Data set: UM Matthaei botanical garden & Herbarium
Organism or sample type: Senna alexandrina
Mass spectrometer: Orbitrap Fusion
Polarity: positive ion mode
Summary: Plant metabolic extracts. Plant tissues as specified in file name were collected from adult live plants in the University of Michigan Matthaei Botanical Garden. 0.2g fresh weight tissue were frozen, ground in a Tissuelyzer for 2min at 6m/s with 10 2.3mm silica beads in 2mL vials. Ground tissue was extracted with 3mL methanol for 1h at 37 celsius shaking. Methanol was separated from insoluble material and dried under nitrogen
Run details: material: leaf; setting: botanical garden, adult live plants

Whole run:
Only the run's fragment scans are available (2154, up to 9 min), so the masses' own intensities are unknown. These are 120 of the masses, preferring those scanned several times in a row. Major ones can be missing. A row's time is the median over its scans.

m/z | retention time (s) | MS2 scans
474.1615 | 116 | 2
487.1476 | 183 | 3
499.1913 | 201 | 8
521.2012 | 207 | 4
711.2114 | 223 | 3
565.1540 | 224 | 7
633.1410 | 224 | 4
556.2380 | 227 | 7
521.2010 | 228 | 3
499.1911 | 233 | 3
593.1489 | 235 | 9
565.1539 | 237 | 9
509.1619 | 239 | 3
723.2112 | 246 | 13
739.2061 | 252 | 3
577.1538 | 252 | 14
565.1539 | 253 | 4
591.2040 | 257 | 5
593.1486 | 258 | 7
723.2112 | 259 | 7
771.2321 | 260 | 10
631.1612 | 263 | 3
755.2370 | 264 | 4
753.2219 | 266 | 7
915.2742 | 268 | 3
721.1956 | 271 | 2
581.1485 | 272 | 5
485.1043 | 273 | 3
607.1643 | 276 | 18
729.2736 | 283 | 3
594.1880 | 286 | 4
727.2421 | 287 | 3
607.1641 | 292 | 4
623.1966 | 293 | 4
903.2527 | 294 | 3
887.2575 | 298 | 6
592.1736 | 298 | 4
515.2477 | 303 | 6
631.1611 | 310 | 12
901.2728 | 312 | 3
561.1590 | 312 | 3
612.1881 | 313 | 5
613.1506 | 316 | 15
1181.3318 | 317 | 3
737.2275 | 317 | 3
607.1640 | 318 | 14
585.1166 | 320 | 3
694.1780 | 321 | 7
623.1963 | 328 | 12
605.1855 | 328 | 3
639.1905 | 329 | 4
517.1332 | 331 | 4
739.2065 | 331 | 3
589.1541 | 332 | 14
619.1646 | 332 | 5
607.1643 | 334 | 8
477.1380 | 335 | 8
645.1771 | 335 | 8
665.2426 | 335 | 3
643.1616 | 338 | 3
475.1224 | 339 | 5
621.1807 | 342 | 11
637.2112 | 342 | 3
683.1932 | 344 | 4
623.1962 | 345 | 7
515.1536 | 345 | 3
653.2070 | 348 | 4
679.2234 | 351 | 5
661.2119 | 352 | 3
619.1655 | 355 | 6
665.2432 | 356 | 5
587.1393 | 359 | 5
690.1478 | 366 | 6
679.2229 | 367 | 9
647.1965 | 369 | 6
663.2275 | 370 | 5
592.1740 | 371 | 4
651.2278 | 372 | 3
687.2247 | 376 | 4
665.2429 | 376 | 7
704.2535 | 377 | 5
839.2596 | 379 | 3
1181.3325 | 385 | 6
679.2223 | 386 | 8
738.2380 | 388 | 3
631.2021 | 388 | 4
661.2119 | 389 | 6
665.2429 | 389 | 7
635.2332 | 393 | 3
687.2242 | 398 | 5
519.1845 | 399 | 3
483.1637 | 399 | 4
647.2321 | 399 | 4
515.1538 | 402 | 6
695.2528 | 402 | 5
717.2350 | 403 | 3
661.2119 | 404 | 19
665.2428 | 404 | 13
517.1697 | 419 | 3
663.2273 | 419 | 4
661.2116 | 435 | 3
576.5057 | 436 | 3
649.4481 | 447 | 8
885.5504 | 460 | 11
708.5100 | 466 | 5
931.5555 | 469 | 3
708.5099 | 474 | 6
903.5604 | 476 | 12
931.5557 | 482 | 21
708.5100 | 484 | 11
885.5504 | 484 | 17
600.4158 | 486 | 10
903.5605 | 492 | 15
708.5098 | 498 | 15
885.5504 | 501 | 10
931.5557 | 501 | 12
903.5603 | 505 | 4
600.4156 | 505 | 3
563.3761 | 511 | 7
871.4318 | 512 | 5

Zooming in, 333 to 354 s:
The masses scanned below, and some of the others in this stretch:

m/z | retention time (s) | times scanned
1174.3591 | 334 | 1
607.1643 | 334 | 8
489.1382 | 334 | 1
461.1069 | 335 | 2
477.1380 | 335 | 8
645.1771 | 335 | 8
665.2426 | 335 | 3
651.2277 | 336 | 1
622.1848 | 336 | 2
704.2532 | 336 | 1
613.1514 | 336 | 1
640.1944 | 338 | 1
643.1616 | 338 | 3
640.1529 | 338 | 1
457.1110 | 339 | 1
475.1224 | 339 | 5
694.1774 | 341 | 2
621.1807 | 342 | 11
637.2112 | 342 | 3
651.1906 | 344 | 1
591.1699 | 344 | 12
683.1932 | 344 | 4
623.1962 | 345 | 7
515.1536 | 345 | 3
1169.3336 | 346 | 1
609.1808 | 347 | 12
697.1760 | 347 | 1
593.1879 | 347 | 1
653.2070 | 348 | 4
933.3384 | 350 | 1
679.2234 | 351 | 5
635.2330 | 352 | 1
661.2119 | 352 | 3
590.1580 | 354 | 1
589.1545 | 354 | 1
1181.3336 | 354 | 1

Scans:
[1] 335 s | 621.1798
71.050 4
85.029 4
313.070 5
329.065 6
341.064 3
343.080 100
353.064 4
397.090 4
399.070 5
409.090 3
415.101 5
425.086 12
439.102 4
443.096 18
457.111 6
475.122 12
Ion C29H33O15+, likely [M+H]+ of C29H32O15; structure open. (p = 0.96).
Peak assignments: m/z 71.050 C4H7O+ | m/z 85.029 C4H5O2+ | m/z 329.065 C17H13O7+ | m/z 343.080 C18H15O7+ | m/z 399.070 C20H15O9+ | m/z 415.101 C21H19O9+ | m/z 425.086 C22H17O9+ (loss of C7H16O6) | m/z 439.102 C23H19O9+ (loss of C6H14O6) | m/z 443.096 C22H19O10+ (loss of C7H14O5) | m/z 457.111 C23H21O10+ (loss of C6H12O5) | m/z 475.122 C23H23O11+ (loss of C6H10O4)

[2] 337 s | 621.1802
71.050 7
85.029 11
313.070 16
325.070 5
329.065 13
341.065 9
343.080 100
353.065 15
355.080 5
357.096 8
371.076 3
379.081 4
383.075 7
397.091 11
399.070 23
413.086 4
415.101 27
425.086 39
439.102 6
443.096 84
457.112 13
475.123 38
Ion C29H33O15+, likely [M+H]+ of C29H32O15; structure open. (p = 0.96).
Peak assignments: m/z 71.050 C4H7O+ | m/z 85.029 C4H5O2+ | m/z 325.070 C18H13O6+ | m/z 329.065 C17H13O7+ | m/z 341.065 C18H13O7+ | m/z 343.080 C18H15O7+ | m/z 353.065 C19H13O7+ | m/z 355.080 C19H15O7+ | m/z 357.096 C19H17O7+ | m/z 383.075 C20H15O8+ | m/z 397.091 C21H17O8+ | m/z 399.070 C20H15O9+ | m/z 413.086 C21H17O9+ | m/z 415.101 C21H19O9+ | m/z 425.086 C22H17O9+ (loss of C7H16O6) | m/z 439.102 C23H19O9+ (loss of C6H14O6) | m/z 443.096 C22H19O10+ (loss of C7H14O5) | m/z 457.112 C23H21O10+ (loss of C6H12O5) | m/z 475.123 C23H23O11+ (loss of C6H10O4)

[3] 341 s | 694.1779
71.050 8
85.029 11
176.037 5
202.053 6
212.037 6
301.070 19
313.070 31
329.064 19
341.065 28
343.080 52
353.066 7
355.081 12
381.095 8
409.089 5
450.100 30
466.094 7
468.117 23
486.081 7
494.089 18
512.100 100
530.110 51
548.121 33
Ion C31H36NO15S+, likely [M+H]+ of C31H35NO15S; structure open. (p = 0.77).
Peak assignments: m/z 71.050 C4H7O+ | m/z 85.029 C4H5O2+ | m/z 176.037 C6H10NO3S+ | m/z 202.053 C8H12NO3S+ | m/z 212.037 C9H10NO3S+ | m/z 353.066 C19H13O7+ | m/z 450.100 C24H20NO6S+ | m/z 468.117 C17H26NO12S+ | m/z 494.089 C22H22O11S+•

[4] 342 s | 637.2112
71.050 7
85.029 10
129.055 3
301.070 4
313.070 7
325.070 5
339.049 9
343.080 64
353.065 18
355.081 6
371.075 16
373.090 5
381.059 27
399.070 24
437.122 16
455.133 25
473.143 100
Ion C30H37O15+, likely [M+H]+ of C30H36O15; structure open. (p = 0.95).
Peak assignments: m/z 71.050 C4H7O+ | m/z 85.029 C4H5O2+ | m/z 325.070 C18H13O6+ | m/z 339.049 C18H11O7+ | m/z 343.080 C18H15O7+ | m/z 353.065 C19H13O7+ | m/z 355.081 C19H15O7+ | m/z 371.075 C19H15O8+ | m/z 399.070 C20H15O9+ | m/z 455.133 C24H23O9+ (loss of C6H14O6) | m/z 473.143 C24H25O10+ (loss of C6H12O5)

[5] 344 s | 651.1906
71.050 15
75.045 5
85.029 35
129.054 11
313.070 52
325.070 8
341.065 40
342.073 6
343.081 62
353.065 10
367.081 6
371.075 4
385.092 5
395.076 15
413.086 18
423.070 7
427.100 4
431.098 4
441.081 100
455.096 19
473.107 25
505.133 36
Ion C30H35O16+, likely [M+H]+ of C30H34O16; structure open. (p = 0.95).
Peak assignments: m/z 71.050 C4H7O+ | m/z 75.045 C3H7O2+ | m/z 85.029 C4H5O2+ | m/z 129.054 C6H9O3+ | m/z 325.070 C18H13O6+ | m/z 341.065 C18H13O7+ | m/z 343.081 C18H15O7+ | m/z 353.065 C19H13O7+ | m/z 367.081 C20H15O7+ | m/z 385.092 C20H17O8+ | m/z 395.076 C21H15O8+ | m/z 413.086 C21H17O9+ | m/z 441.081 C22H17O10+ | m/z 455.096 C23H19O10+ (loss of C7H16O6) | m/z 473.107 C23H21O11+ (loss of C7H14O5) | m/z 505.133 C24H25O12+ (loss of C6H10O4)

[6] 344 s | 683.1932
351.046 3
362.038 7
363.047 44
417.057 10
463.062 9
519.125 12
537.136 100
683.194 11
Mass differences fit C6H10O4 to 537.136. Formula candidates: C29H35N2O17+ 0.64. If C29H35N2O17+: fragments: 537.136 C23H25N2O13+, 519.125 C23H23N2O12+, 463.062 C19H15N2O12+, 417.057 C18H13N2O10+, 363.047 C15H11N2O9+. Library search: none.

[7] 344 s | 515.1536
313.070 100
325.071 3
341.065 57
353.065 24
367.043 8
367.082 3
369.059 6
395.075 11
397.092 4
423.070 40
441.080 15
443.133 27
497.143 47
Best ion formula, uncertain: C26H27O11+. (p = 0.51).
Peak assignments: m/z 341.065 C18H13O7+ (loss of C8H14O4) | m/z 353.065 C19H13O7+ (loss of C7H14O4) | m/z 367.043 C19H11O8+ (loss of C7H16O3) | m/z 369.059 C19H13O8+ (loss of C7H14O3) | m/z 395.075 C21H15O8+ (loss of C5H12O3) | m/z 397.092 C21H17O8+ (loss of C5H10O3) | m/z 441.080 C22H17O10+ (loss of C4H10O) | m/z 443.133 C23H23O9+ (loss of C3H4O2) | m/z 497.143 C26H25O10+ (loss of H2O)

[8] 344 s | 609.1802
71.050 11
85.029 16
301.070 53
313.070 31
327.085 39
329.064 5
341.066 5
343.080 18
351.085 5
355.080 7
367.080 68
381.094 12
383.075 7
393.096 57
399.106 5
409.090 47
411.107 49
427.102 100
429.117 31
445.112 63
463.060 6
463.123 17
[M+H]+ of C28H32O15; a weak lead is COc1cc2oc(-c3ccc(O)c(O)c3)cc(=O)c2c(O)c1C1OC(CO)C(O)C(O)C1OC1OC(C)C(O)C(O)C1O or something close to it. (p = 0.51). Likely class: Flavonoids.
Peak assignments: m/z 71.050 C4H7O+ | m/z 85.029 C4H5O2+ | m/z 301.070 C16H13O6+ | m/z 327.085 C18H15O6+ | m/z 329.064 C17H13O7+ | m/z 341.066 C18H13O7+ | m/z 343.080 C18H15O7+ | m/z 351.085 C20H15O6+ | m/z 355.080 C19H15O7+ | m/z 367.080 C20H15O7+ | m/z 383.075 C20H15O8+ | m/z 399.106 C21H19O8+ | m/z 411.107 C22H19O8+ (loss of C6H14O7) | m/z 427.102 C22H19O9+ (loss of C6H14O6) | m/z 429.117 C22H21O9+ (loss of C6H12O6) | m/z 445.112 C22H21O10+ (loss of C6H12O5) | m/z 463.123 C22H23O11+ (loss of C6H10O4)

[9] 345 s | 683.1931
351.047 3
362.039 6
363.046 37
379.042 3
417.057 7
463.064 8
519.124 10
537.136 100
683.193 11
Ion C32H36NaO15+, likely [M+Na]+ of C32H36O15; structure open. This ion alone may not settle the call. (p = 0.72).
Peak assignments: m/z 363.046 C18H12NaO7+ | m/z 417.057 C21H14NaO8+ | m/z 463.064 C22H16NaO10+ | m/z 519.124 C26H24NaO10+ (loss of C6H12O5) | m/z 537.136 C26H26NaO11+ (loss of C6H10O4) | m/z 683.193 precursor

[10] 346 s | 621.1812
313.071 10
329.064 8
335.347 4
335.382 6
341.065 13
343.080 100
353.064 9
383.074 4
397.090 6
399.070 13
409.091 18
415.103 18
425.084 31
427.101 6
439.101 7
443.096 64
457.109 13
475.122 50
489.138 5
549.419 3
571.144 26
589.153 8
Ion C29H33O15+, likely [M+H]+ of C29H32O15; structure open. (p = 0.94). Likely class: Flavonoids.
Peak assignments: m/z 329.064 C17H13O7+ | m/z 341.065 C18H13O7+ | m/z 343.080 C18H15O7+ | m/z 399.070 C20H15O9+ | m/z 409.091 C22H17O8+ | m/z 415.103 C21H19O9+ | m/z 427.101 C22H19O9+ (loss of C7H14O6) | m/z 439.101 C23H19O9+ (loss of C6H14O6) | m/z 443.096 C22H19O10+ (loss of C7H14O5) | m/z 475.122 C23H23O11+ (loss of C6H10O4) | m/z 489.138 C24H25O11+ (loss of C5H8O4) | m/z 571.144 C28H27O13+ | m/z 589.153 C28H29O14+ (loss of CH4O)

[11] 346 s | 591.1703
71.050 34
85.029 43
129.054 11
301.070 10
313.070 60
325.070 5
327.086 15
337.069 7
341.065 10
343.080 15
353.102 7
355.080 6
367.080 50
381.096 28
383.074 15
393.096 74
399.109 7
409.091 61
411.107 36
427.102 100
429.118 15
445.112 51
Ion C28H31O14+, likely [M+H]+ of C28H30O14; structure open. (p = 0.85).
Peak assignments: m/z 71.050 C4H7O+ | m/z 85.029 C4H5O2+ | m/z 129.054 C6H9O3+ | m/z 301.070 C16H13O6+ | m/z 325.070 C18H13O6+ | m/z 327.086 C18H15O6+ | m/z 341.065 C18H13O7+ | m/z 343.080 C18H15O7+ | m/z 353.102 C20H17O6+ | m/z 355.080 C19H15O7+ | m/z 367.080 C20H15O7+ | m/z 381.096 C21H17O7+ | m/z 393.096 C22H17O7+ (loss of C6H14O7) | m/z 399.109 C21H19O8+ (loss of C7H12O6) | m/z 409.091 C22H17O8+ (loss of C6H14O6) | m/z 411.107 C22H19O8+ (loss of C6H12O6) | m/z 427.102 C22H19O9+ (loss of C6H12O5) | m/z 429.118 C22H21O9+ (loss of C6H10O5) | m/z 445.112 C22H21O10+ (loss of C6H10O4)

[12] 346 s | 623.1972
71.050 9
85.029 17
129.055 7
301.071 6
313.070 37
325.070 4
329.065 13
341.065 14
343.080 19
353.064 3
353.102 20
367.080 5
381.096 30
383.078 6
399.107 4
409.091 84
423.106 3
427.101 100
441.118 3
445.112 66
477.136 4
Ion C29H35O15+, likely [M+H]+ of C29H34O15; structure open. (p = 0.95).
Peak assignments: m/z 71.050 C4H7O+ | m/z 85.029 C4H5O2+ | m/z 129.055 C6H9O3+ | m/z 301.071 C16H13O6+ | m/z 329.065 C17H13O7+ | m/z 341.065 C18H13O7+ | m/z 353.102 C20H17O6+ | m/z 367.080 C20H15O7+ | m/z 381.096 C21H17O7+ | m/z 383.078 C20H15O8+ | m/z 427.101 C22H19O9+ (loss of C7H16O6) | m/z 445.112 C22H21O10+ (loss of C7H14O5)

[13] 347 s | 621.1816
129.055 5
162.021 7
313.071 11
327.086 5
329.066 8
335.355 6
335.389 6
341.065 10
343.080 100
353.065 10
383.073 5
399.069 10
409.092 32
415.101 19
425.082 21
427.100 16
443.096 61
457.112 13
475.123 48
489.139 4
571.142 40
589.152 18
Ion C29H33O15+, likely [M+H]+ of C29H32O15; structure open. (p = 0.94).
Peak assignments: m/z 129.055 C6H9O3+ | m/z 327.086 C18H15O6+ | m/z 329.066 C17H13O7+ | m/z 341.065 C18H13O7+ | m/z 343.080 C18H15O7+ | m/z 353.065 C19H13O7+ | m/z 409.092 C22H17O8+ | m/z 415.101 C21H19O9+ | m/z 443.096 C22H19O10+ (loss of C7H14O5) | m/z 457.112 C23H21O10+ (loss of C6H12O5) | m/z 475.123 C23H23O11+ (loss of C6H10O4) | m/z 489.139 C24H25O11+ (loss of C5H8O4)

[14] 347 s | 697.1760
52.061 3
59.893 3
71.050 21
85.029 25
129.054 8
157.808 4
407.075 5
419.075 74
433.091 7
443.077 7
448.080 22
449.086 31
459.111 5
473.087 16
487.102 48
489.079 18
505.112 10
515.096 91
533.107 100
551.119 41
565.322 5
Best ion formula, uncertain: C34H33O16+. (p = 0.81).
Peak assignments: m/z 71.050 C4H7O+ | m/z 85.029 C4H5O2+ | m/z 129.054 C6H9O3+ | m/z 407.075 C22H15O8+ | m/z 419.075 C23H15O8+ | m/z 433.091 C24H17O8+ | m/z 443.077 C25H15O8+ | m/z 448.080 C24H16O9+• | m/z 449.086 C24H17O9+ | m/z 473.087 C26H17O9+ | m/z 487.102 C27H19O9+ | m/z 505.112 C27H21O10+ (loss of C7H12O6) | m/z 515.096 C28H19O10+ (loss of C6H14O6) | m/z 533.107 C28H21O11+ (loss of C6H12O5) | m/z 551.119 C28H23O12+ (loss of C6H10O4)

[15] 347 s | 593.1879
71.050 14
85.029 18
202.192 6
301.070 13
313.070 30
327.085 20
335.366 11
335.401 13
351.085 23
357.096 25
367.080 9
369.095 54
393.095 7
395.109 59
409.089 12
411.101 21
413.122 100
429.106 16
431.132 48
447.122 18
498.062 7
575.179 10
Ion C28H33O14+, likely [M+H]+ of C28H32O14; structure open. (p = 0.96).
Candidates for C28H32O14 [M+H]+, with the chance of each: COc1cc(-c2cc(=O)c3c(O)c(C4CC(O)C(O)C(C)O4)c(OC4OC(CO)C(O)C(O)C4O)cc3o2)ccc1O (0.18) | Torosaflavone B 3'-O-glucopyranoside, COc1ccc(-c2cc(=O)c3c(O)c(C4CC(O)C(O)C(C)O4)c(O)cc3o2)cc1OC1OC(CO)C(O)C(O)C1O (0.05) | not listed (0.77)
Peak assignments: m/z 71.050 C4H7O+ | m/z 85.029 C4H5O2+ | m/z 301.070 C16H13O6+ | m/z 327.085 C18H15O6+ | m/z 351.085 C20H15O6+ | m/z 357.096 C19H17O7+ | m/z 413.122 C22H21O8+ (loss of C6H12O6) | m/z 431.132 C22H23O9+ (loss of C6H10O5) | m/z 575.179 C28H31O13+ (loss of H2O)

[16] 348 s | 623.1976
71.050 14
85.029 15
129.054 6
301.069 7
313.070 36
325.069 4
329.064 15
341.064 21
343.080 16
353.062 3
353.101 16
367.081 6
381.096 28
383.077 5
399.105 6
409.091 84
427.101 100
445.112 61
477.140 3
Ion C29H35O15+, likely [M+H]+ of C29H34O15; structure open. (p = 0.95).
Peak assignments: m/z 71.050 C4H7O+ | m/z 85.029 C4H5O2+ | m/z 129.054 C6H9O3+ | m/z 301.069 C16H13O6+ | m/z 329.064 C17H13O7+ | m/z 343.080 C18H15O7+ | m/z 353.101 C20H17O6+ | m/z 367.081 C20H15O7+ | m/z 381.096 C21H17O7+ | m/z 383.077 C20H15O8+ | m/z 427.101 C22H19O9+ (loss of C7H16O6) | m/z 445.112 C22H21O10+ (loss of C7H14O5)

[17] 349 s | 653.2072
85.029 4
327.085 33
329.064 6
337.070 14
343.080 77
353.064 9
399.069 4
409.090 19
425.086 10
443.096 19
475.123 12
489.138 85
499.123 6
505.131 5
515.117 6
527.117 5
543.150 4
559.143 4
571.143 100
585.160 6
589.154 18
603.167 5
Ion C30H37O16+, likely [M+H]+ of C30H36O16; structure open. A better scan would help confirm this. (p = 0.91).
Peak assignments: m/z 327.085 C18H15O6+ | m/z 337.070 C19H13O6+ | m/z 343.080 C18H15O7+ | m/z 443.096 C22H19O10+ | m/z 475.123 C23H23O11+ (loss of C7H14O5) | m/z 489.138 C24H25O11+ (loss of C6H12O5) | m/z 571.143 C28H27O13+ | m/z 585.160 C29H29O13+ | m/z 589.154 C28H29O14+

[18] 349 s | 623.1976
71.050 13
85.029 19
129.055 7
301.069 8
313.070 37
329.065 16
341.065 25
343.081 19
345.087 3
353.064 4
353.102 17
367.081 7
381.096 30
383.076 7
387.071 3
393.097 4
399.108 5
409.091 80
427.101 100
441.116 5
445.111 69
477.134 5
Ion C29H35O15+, likely [M+H]+ of C29H34O15; structure open. (p = 0.95). Likely class: Flavonoids.
Peak assignments: m/z 71.050 C4H7O+ | m/z 85.029 C4H5O2+ | m/z 129.055 C6H9O3+ | m/z 329.065 C17H13O7+ | m/z 341.065 C18H13O7+ | m/z 343.081 C18H15O7+ | m/z 353.064 C19H13O7+ | m/z 353.102 C20H17O6+ | m/z 367.081 C20H15O7+ | m/z 381.096 C21H17O7+ | m/z 383.076 C20H15O8+ | m/z 399.108 C21H19O8+ | m/z 427.101 C22H19O9+ (loss of C7H16O6) | m/z 445.111 C22H21O10+ (loss of C7H14O5)

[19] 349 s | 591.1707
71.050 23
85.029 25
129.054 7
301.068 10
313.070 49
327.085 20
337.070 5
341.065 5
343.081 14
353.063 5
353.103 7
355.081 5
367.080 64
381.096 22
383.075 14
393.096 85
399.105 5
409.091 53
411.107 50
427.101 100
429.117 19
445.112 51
Ion C28H31O14+, likely [M+H]+ of C28H30O14; structure open. (p = 0.85).
Peak assignments: m/z 71.050 C4H7O+ | m/z 85.029 C4H5O2+ | m/z 129.054 C6H9O3+ | m/z 327.085 C18H15O6+ | m/z 337.070 C19H13O6+ | m/z 341.065 C18H13O7+ | m/z 343.081 C18H15O7+ | m/z 353.103 C20H17O6+ | m/z 355.081 C19H15O7+ | m/z 367.080 C20H15O7+ | m/z 381.096 C21H17O7+ | m/z 383.075 C20H15O8+ | m/z 393.096 C22H17O7+ (loss of C6H14O7) | m/z 409.091 C22H17O8+ (loss of C6H14O6) | m/z 411.107 C22H19O8+ (loss of C6H12O6) | m/z 427.101 C22H19O9+ (loss of C6H12O5) | m/z 429.117 C22H21O9+ (loss of C6H10O5) | m/z 445.112 C22H21O10+ (loss of C6H10O4)

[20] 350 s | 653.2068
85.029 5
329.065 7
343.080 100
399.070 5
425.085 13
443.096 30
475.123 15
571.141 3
Ion C30H37O16+, likely [M+H]+ of C30H36O16; structure open. (p = 0.96).
Peak assignments: m/z 85.029 C4H5O2+ | m/z 329.065 C17H13O7+ | m/z 343.080 C18H15O7+ | m/z 399.070 C20H15O9+ | m/z 443.096 C22H19O10+ | m/z 475.123 C23H23O11+ (loss of C7H14O5)

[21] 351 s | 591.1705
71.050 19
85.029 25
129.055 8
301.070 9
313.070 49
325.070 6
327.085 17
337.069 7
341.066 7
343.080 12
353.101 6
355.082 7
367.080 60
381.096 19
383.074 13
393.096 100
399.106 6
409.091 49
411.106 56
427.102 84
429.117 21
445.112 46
Ion C28H31O14+, likely [M+H]+ of C28H30O14; structure open. (p = 0.85).
Peak assignments: m/z 71.050 C4H7O+ | m/z 85.029 C4H5O2+ | m/z 129.055 C6H9O3+ | m/z 301.070 C16H13O6+ | m/z 325.070 C18H13O6+ | m/z 327.085 C18H15O6+ | m/z 341.066 C18H13O7+ | m/z 343.080 C18H15O7+ | m/z 353.101 C20H17O6+ | m/z 355.082 C19H15O7+ | m/z 367.080 C20H15O7+ | m/z 381.096 C21H17O7+ | m/z 393.096 C22H17O7+ (loss of C6H14O7) | m/z 399.106 C21H19O8+ (loss of C7H12O6) | m/z 409.091 C22H17O8+ (loss of C6H14O6) | m/z 411.106 C22H19O8+ (loss of C6H12O6) | m/z 427.102 C22H19O9+ (loss of C6H12O5) | m/z 429.117 C22H21O9+ (loss of C6H10O5) | m/z 445.112 C22H21O10+ (loss of C6H10O4)

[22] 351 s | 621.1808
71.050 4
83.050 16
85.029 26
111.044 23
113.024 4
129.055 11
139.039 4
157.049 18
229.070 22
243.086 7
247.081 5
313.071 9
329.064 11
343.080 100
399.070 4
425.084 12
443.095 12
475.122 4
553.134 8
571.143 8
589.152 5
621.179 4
Ion C29H33O15+, likely [M+H]+ of C29H32O15; structure open. (p = 0.92).
Peak assignments: m/z 83.050 C5H7O+ | m/z 85.029 C4H5O2+ | m/z 111.044 C6H7O2+ | m/z 129.055 C6H9O3+ | m/z 157.049 C7H9O4+ | m/z 229.070 C10H13O6+ | m/z 243.086 C11H15O6+ | m/z 247.081 C10H15O7+ | m/z 343.080 C18H15O7+ | m/z 399.070 C20H15O9+ | m/z 553.134 C28H25O12+ | m/z 571.143 C28H27O13+ | m/z 621.179 precursor

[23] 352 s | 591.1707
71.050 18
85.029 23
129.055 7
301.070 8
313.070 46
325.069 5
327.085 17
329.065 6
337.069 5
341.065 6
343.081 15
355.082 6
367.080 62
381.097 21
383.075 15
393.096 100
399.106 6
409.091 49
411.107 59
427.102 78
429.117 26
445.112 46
Ion C28H31O14+, likely [M+H]+ of C28H30O14; structure open. (p = 0.85).
Peak assignments: m/z 71.050 C4H7O+ | m/z 85.029 C4H5O2+ | m/z 129.055 C6H9O3+ | m/z 301.070 C16H13O6+ | m/z 325.069 C18H13O6+ | m/z 327.085 C18H15O6+ | m/z 329.065 C17H13O7+ | m/z 341.065 C18H13O7+ | m/z 343.081 C18H15O7+ | m/z 355.082 C19H15O7+ | m/z 367.080 C20H15O7+ | m/z 381.097 C21H17O7+ | m/z 383.075 C20H15O8+ | m/z 393.096 C22H17O7+ (loss of C6H14O7) | m/z 399.106 C21H19O8+ (loss of C7H12O6) | m/z 409.091 C22H17O8+ (loss of C6H14O6) | m/z 411.107 C22H19O8+ (loss of C6H12O6) | m/z 427.102 C22H19O9+ (loss of C6H12O5) | m/z 429.117 C22H21O9+ (loss of C6H10O5) | m/z 445.112 C22H21O10+ (loss of C6H10O4)

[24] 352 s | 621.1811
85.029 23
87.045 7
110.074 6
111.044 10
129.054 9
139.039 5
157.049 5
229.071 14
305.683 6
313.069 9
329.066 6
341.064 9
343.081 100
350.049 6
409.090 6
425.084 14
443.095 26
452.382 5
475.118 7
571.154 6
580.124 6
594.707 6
Ion C29H33O15+, likely [M+H]+ of C29H32O15; structure open. (p = 0.94).
Peak assignments: m/z 85.029 C4H5O2+ | m/z 87.045 C4H7O2+ | m/z 111.044 C6H7O2+ | m/z 129.054 C6H9O3+ | m/z 139.039 C7H7O3+ | m/z 157.049 C7H9O4+ | m/z 229.071 C10H13O6+ | m/z 329.066 C17H13O7+ | m/z 341.064 C18H13O7+ | m/z 343.081 C18H15O7+

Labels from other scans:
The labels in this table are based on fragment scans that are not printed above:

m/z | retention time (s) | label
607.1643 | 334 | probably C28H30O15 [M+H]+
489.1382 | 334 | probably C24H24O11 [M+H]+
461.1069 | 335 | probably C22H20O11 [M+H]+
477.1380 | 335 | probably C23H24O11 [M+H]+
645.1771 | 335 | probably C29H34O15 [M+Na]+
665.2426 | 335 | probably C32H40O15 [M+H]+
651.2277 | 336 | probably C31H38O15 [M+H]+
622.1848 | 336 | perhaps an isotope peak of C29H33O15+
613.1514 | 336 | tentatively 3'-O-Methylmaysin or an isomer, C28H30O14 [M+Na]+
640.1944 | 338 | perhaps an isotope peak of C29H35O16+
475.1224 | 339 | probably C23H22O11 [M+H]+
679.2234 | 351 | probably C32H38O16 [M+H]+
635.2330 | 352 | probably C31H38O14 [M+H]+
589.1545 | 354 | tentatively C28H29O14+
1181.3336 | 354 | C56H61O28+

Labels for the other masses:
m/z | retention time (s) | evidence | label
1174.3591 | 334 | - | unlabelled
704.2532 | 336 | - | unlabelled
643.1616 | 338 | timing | probably [M+Na]+ of the molecule that gives 621.1807 (C29H32O15)
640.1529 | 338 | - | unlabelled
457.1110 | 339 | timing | probably [M+H-H2O]+ of the molecule that gives 475.1224 (C23H22O11)
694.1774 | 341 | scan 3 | probably C31H35NO15S [M+H]+
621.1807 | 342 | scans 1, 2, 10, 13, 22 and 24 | probably C29H32O15 [M+H]+
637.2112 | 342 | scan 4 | probably C30H36O15 [M+H]+
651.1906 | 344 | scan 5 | probably C30H34O16 [M+H]+
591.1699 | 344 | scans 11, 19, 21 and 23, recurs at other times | probably C28H30O14 [M+H]+ (perhaps background, or a peak's tail)
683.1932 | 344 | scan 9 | probably C32H36O15 [M+Na]+
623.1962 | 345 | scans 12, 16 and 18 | probably C29H34O15 [M+H]+
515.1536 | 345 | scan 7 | tentatively C26H27O11+
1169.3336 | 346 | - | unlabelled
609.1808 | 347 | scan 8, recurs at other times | tentatively COc1cc2oc(-c3ccc(O)c(O)c3)cc(=O)c2c(O)c1C1OC(CO)C(O)C(O)C1OC1OC(C)C(O)C(O)C1O or an isomer, C28H32O15 [M+H]+ (perhaps background, or a peak's tail)
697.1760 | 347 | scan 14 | tentatively C34H33O16+
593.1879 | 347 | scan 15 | probably C28H32O14 [M+H]+
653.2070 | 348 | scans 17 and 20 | probably C30H36O16 [M+H]+
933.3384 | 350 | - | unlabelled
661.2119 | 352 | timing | probably [M+H-H2O]+ of the molecule that gives 679.2234 (C32H38O16)
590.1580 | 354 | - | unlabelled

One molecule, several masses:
- At 339 s, 2 masses probably come from one molecule, C23H22O11: 475.1224 [M+H]+ and 457.1110 [M+H-H2O]+.
- At 342 s, 2 masses probably come from one molecule, C29H32O15: 621.1807 [M+H]+ and 643.1616 [M+Na]+.
- At 351 s, 2 masses probably come from one molecule, C32H38O16: 679.2234 [M+H]+ and 661.2119 [M+H-H2O]+.